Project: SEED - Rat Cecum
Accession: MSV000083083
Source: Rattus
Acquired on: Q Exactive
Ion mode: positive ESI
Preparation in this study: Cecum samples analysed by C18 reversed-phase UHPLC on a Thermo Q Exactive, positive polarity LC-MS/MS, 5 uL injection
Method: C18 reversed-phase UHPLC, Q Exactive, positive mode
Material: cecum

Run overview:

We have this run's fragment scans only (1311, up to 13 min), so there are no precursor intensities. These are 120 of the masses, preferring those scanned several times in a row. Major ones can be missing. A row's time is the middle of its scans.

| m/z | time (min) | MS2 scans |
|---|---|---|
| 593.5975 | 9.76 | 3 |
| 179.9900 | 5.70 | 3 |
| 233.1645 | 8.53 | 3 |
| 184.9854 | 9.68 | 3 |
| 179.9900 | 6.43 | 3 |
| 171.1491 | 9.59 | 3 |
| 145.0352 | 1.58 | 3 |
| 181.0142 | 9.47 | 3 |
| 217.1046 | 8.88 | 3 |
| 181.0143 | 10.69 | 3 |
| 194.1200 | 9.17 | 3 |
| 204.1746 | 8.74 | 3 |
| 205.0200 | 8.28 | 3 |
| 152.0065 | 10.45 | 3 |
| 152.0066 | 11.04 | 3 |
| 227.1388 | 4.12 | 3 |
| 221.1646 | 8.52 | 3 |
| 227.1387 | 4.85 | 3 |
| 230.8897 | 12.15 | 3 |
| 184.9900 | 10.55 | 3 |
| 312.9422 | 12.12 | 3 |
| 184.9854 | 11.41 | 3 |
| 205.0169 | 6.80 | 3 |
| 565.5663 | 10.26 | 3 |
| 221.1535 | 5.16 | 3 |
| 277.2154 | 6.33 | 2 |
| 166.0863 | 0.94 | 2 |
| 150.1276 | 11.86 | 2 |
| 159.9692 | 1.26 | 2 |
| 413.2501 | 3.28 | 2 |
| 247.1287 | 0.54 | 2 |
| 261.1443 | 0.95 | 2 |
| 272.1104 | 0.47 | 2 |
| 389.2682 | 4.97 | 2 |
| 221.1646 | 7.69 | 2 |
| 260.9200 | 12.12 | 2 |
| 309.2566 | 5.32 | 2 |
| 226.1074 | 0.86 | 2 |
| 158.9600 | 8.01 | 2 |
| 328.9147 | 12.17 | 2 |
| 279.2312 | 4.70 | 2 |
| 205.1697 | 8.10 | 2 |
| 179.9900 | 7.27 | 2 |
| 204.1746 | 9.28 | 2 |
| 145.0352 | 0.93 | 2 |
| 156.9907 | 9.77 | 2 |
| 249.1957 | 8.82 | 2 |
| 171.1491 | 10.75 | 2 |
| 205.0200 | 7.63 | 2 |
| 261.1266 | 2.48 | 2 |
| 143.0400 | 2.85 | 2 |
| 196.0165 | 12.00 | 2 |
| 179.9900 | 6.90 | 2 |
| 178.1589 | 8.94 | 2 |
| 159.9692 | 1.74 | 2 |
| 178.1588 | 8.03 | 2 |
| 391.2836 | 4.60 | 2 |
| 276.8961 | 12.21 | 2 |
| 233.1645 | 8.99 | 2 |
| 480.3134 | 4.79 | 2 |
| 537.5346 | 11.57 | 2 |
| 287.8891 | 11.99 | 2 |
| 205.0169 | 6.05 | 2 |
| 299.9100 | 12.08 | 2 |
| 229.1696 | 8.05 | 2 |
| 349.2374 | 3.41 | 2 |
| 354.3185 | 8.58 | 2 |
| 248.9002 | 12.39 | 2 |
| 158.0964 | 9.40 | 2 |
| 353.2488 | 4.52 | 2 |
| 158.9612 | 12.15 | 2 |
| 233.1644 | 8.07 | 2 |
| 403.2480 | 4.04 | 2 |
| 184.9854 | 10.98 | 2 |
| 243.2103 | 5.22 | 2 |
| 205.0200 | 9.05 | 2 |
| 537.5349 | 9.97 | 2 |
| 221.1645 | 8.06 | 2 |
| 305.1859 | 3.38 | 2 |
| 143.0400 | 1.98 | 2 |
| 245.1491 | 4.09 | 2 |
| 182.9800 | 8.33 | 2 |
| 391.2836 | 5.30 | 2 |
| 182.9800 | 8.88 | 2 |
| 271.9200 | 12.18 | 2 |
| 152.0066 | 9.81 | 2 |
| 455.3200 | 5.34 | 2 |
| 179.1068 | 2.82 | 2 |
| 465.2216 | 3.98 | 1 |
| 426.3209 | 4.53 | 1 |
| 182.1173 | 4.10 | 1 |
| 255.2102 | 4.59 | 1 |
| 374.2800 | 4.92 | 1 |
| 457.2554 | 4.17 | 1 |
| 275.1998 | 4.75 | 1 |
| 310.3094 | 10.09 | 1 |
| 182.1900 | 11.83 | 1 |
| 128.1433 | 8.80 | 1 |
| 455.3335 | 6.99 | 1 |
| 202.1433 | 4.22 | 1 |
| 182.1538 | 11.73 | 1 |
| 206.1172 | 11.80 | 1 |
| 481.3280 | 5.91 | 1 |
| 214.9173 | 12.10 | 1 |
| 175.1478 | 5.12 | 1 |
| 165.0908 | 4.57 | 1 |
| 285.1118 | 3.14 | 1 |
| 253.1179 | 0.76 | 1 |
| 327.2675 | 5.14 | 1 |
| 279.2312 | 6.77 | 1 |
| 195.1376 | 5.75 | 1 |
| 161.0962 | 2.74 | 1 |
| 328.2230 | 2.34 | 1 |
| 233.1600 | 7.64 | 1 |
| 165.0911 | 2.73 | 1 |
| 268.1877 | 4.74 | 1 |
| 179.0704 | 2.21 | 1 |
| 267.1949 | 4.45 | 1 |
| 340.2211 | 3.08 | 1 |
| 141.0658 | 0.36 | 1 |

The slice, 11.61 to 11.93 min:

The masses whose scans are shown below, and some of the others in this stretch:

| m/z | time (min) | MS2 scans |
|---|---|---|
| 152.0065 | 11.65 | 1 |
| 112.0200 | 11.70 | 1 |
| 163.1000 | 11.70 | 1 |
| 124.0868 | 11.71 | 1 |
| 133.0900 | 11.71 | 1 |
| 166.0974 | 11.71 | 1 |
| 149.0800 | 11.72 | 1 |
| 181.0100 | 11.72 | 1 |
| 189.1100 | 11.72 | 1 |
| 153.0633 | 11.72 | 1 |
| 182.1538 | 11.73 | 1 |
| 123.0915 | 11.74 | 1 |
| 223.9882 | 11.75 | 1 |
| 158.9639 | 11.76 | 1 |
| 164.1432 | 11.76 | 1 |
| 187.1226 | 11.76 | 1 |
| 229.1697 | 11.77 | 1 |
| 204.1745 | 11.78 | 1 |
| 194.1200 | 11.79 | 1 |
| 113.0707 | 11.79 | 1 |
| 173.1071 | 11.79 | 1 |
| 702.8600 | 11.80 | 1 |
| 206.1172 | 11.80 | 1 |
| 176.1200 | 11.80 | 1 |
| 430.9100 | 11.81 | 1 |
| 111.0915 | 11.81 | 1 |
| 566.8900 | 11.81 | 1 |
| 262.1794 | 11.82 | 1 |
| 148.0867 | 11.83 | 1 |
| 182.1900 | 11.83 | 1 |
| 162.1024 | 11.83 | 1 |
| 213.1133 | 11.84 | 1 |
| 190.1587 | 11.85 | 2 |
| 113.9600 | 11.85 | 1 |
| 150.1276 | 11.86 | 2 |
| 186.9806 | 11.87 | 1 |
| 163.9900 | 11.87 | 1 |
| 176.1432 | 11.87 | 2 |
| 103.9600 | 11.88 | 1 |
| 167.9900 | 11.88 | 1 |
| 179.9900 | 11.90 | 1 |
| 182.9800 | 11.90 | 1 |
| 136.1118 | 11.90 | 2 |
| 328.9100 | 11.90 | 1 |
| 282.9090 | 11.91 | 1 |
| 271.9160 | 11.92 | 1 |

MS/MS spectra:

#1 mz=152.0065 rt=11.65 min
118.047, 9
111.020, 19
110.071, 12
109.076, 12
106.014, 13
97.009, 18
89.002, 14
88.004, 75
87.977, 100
Formula: undetermined. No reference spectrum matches.

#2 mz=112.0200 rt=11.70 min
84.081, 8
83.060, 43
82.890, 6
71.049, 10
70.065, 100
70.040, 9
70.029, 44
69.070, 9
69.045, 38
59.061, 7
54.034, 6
By mass alone: 54.034 C3H4N+. Formula: undetermined. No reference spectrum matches.

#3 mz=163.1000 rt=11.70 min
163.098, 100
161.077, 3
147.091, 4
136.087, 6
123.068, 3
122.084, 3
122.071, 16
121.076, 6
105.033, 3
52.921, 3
Ion formula C8H11N4+; adduct and structure open. (p = 0.92)

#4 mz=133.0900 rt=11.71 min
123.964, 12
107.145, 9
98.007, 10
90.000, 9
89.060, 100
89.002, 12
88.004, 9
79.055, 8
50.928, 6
By mass alone: 79.055 C6H7+. Formula: undetermined. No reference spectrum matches.

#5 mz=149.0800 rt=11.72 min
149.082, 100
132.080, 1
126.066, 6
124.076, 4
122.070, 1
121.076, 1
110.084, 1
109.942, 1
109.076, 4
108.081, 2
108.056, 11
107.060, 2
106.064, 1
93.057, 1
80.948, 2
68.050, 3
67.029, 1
By mass alone: 122.070 C6H8N3+, 68.050 C4H6N+, 67.029 C3H3N2+. Formula: undetermined. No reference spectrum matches.

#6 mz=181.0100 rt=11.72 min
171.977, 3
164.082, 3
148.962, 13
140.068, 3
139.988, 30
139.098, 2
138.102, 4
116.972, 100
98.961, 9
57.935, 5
Reads as inorganic or metal-containing ion. (p = 0.80)

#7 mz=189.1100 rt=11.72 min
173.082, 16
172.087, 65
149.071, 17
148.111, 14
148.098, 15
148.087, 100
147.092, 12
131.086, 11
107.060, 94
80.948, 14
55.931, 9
By mass alone: 107.060 C6H7N2+. Formula: undetermined. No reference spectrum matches.

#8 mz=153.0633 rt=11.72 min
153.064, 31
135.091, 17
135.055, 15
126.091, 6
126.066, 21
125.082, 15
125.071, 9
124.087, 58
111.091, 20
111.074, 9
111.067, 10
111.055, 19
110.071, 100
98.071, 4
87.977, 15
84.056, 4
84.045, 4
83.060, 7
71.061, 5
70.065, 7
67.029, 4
By mass alone: 111.055 C5H7N2O+, 83.060 C4H7N2+, 71.061 C3H7N2+, 70.065 C4H8N+. Formula: undetermined. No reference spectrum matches.

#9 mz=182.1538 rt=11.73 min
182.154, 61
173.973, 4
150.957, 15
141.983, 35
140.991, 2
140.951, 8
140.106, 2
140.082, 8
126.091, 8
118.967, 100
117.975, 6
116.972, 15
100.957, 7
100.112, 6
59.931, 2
Reads as inorganic or metal-containing ion. (p = 0.80)

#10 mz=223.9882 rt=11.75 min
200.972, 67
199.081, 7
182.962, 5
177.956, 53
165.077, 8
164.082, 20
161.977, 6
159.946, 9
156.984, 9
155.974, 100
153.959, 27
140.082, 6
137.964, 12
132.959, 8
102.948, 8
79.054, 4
Reads as inorganic or metal-containing ion. (p = 0.80)

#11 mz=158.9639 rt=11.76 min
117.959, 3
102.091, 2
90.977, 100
Reads as salt cluster ion. (p = 0.80)

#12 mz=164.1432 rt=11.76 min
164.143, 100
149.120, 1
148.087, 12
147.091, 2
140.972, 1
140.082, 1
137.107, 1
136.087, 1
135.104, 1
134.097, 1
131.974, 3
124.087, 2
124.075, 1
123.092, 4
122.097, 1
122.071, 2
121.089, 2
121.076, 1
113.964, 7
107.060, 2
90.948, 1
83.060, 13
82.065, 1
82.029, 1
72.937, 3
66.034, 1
Tentative composition C11H18N+.

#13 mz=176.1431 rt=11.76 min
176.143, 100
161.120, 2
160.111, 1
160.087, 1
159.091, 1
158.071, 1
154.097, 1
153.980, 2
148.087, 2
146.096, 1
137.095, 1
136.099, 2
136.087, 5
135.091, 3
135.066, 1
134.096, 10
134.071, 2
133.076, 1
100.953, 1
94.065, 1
Neutral losses: C3H6 to 134.096. Ion formula C12H18N+; adduct and structure open. This scan alone may not settle the call.

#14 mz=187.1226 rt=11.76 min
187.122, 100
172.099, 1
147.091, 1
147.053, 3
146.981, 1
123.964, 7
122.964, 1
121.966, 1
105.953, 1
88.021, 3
Tentative composition C12H15N2+. Another ion of the same compound would help confirm this.

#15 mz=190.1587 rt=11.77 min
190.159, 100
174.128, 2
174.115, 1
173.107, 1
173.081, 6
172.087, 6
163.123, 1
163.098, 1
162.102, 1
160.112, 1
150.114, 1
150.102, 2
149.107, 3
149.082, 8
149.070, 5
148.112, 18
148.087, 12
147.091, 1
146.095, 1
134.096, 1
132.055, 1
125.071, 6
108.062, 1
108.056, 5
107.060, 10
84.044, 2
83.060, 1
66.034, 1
Neutral losses: C3H6 to 148.112. Ion formula C13H20N+; adduct and structure open. This scan alone may not settle the call.

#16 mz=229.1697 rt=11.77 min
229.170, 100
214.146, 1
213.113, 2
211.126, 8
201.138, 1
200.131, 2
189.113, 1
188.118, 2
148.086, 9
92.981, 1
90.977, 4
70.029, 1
Formula: undetermined. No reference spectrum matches.

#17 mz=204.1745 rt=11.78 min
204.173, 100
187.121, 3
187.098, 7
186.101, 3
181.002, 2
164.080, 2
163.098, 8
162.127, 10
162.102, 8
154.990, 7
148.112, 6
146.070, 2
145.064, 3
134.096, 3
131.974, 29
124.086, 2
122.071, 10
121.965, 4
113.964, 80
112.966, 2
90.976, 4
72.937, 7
Neutral losses: C3H6 to 162.127. Tentative composition C14H22N+. This scan alone may not settle the call.

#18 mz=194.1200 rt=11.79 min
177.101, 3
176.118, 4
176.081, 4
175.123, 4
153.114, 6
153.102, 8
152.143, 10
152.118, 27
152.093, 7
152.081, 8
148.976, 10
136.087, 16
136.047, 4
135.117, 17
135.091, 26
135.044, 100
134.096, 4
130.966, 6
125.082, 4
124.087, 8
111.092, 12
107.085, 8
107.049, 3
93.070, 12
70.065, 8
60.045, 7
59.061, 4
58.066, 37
By mass alone: 60.045 C2H6NO+, 58.066 C3H8N+. Formula: undetermined. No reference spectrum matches.

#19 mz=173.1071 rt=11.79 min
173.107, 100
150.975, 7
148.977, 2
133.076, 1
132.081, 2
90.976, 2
Tentative composition C11H13N2+.

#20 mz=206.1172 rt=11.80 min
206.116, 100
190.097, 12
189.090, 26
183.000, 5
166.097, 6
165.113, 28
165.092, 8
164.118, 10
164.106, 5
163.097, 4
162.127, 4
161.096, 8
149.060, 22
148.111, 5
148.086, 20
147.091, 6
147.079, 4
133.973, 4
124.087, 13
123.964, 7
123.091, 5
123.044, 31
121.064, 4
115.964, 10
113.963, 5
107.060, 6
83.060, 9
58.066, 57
Neutral losses: NH3 to 189.090, CH3NO to 161.096. By mass alone: 165.113 C8H13N4+, 164.118 C9H14N3+, 148.086 C8H10N3+, 123.044 C7H7O2+, 58.066 C3H8N+. Formula: undetermined. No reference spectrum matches.

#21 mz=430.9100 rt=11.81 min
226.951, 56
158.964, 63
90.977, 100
Reads as salt cluster ion. (p = 0.80)

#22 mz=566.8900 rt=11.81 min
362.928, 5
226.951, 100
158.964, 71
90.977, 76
Reads as salt cluster ion. (p = 0.80)

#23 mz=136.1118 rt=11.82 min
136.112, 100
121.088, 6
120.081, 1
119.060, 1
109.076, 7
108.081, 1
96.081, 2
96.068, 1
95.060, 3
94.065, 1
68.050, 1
Neutral losses: C2H4 to 108.081, C3H6 to 94.065, C5H8 to 68.050. Ion formula C9H14N+; adduct and structure open.

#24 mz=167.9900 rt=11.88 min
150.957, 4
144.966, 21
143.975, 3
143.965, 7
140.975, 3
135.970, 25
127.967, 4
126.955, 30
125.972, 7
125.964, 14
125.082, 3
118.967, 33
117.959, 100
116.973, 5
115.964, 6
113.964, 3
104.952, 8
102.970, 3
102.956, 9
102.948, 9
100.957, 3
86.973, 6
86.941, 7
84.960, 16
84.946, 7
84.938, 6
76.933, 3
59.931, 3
Reads as inorganic or metal-containing ion. (p = 0.80)

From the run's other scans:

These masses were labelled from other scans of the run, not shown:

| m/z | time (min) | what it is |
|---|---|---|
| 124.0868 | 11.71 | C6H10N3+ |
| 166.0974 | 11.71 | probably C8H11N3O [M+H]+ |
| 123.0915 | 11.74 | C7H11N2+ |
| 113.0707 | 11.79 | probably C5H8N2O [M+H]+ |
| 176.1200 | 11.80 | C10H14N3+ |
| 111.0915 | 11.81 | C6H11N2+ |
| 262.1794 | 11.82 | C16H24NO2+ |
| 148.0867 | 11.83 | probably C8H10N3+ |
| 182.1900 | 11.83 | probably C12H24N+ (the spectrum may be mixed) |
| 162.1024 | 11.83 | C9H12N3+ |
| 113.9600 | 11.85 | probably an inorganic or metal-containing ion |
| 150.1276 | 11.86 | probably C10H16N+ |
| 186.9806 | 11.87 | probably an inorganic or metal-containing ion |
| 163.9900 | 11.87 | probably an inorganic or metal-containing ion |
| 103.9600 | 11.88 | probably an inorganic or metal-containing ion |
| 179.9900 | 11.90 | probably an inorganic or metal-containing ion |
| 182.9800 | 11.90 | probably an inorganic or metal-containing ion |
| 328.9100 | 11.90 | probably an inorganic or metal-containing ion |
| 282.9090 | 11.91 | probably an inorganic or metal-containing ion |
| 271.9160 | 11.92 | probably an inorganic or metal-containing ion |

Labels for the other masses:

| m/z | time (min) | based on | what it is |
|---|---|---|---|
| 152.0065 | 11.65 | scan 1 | unlabelled |
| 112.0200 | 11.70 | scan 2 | unlabelled |
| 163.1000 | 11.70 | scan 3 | C8H11N4+ |
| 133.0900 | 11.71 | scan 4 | unlabelled |
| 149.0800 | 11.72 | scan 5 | unlabelled |
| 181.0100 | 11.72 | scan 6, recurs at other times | probably an inorganic or metal-containing ion (perhaps background, or a peak's tail) |
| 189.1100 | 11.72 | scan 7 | unlabelled |
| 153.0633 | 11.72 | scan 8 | unlabelled |
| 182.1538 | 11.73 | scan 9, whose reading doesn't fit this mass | unlabelled |
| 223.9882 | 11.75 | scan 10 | probably an inorganic or metal-containing ion |
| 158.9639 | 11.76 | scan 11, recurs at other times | probably a salt cluster ion (perhaps background, or a peak's tail) |
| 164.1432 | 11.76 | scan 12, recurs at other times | tentatively C11H18N+ (perhaps background, or a peak's tail) |
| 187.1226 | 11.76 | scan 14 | tentatively C12H15N2+ |
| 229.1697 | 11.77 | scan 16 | unlabelled |
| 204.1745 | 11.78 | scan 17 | tentatively C14H22N+ |
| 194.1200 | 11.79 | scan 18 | unlabelled |
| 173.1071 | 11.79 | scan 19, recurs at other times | tentatively C11H13N2+ (perhaps background, or a peak's tail) |
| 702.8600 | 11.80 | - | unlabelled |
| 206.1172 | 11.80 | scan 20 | unlabelled |
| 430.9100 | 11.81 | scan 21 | probably a salt cluster ion |
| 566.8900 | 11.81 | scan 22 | probably a salt cluster ion |
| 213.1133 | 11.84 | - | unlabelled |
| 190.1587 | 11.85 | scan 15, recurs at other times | probably C13H20N+ (perhaps background, or a peak's tail) |
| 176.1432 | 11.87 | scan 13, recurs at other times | probably C12H18N+ (perhaps background, or a peak's tail) |
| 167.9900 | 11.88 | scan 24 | probably an inorganic or metal-containing ion |
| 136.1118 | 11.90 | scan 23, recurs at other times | probably C9H14N+ (perhaps background, or a peak's tail) |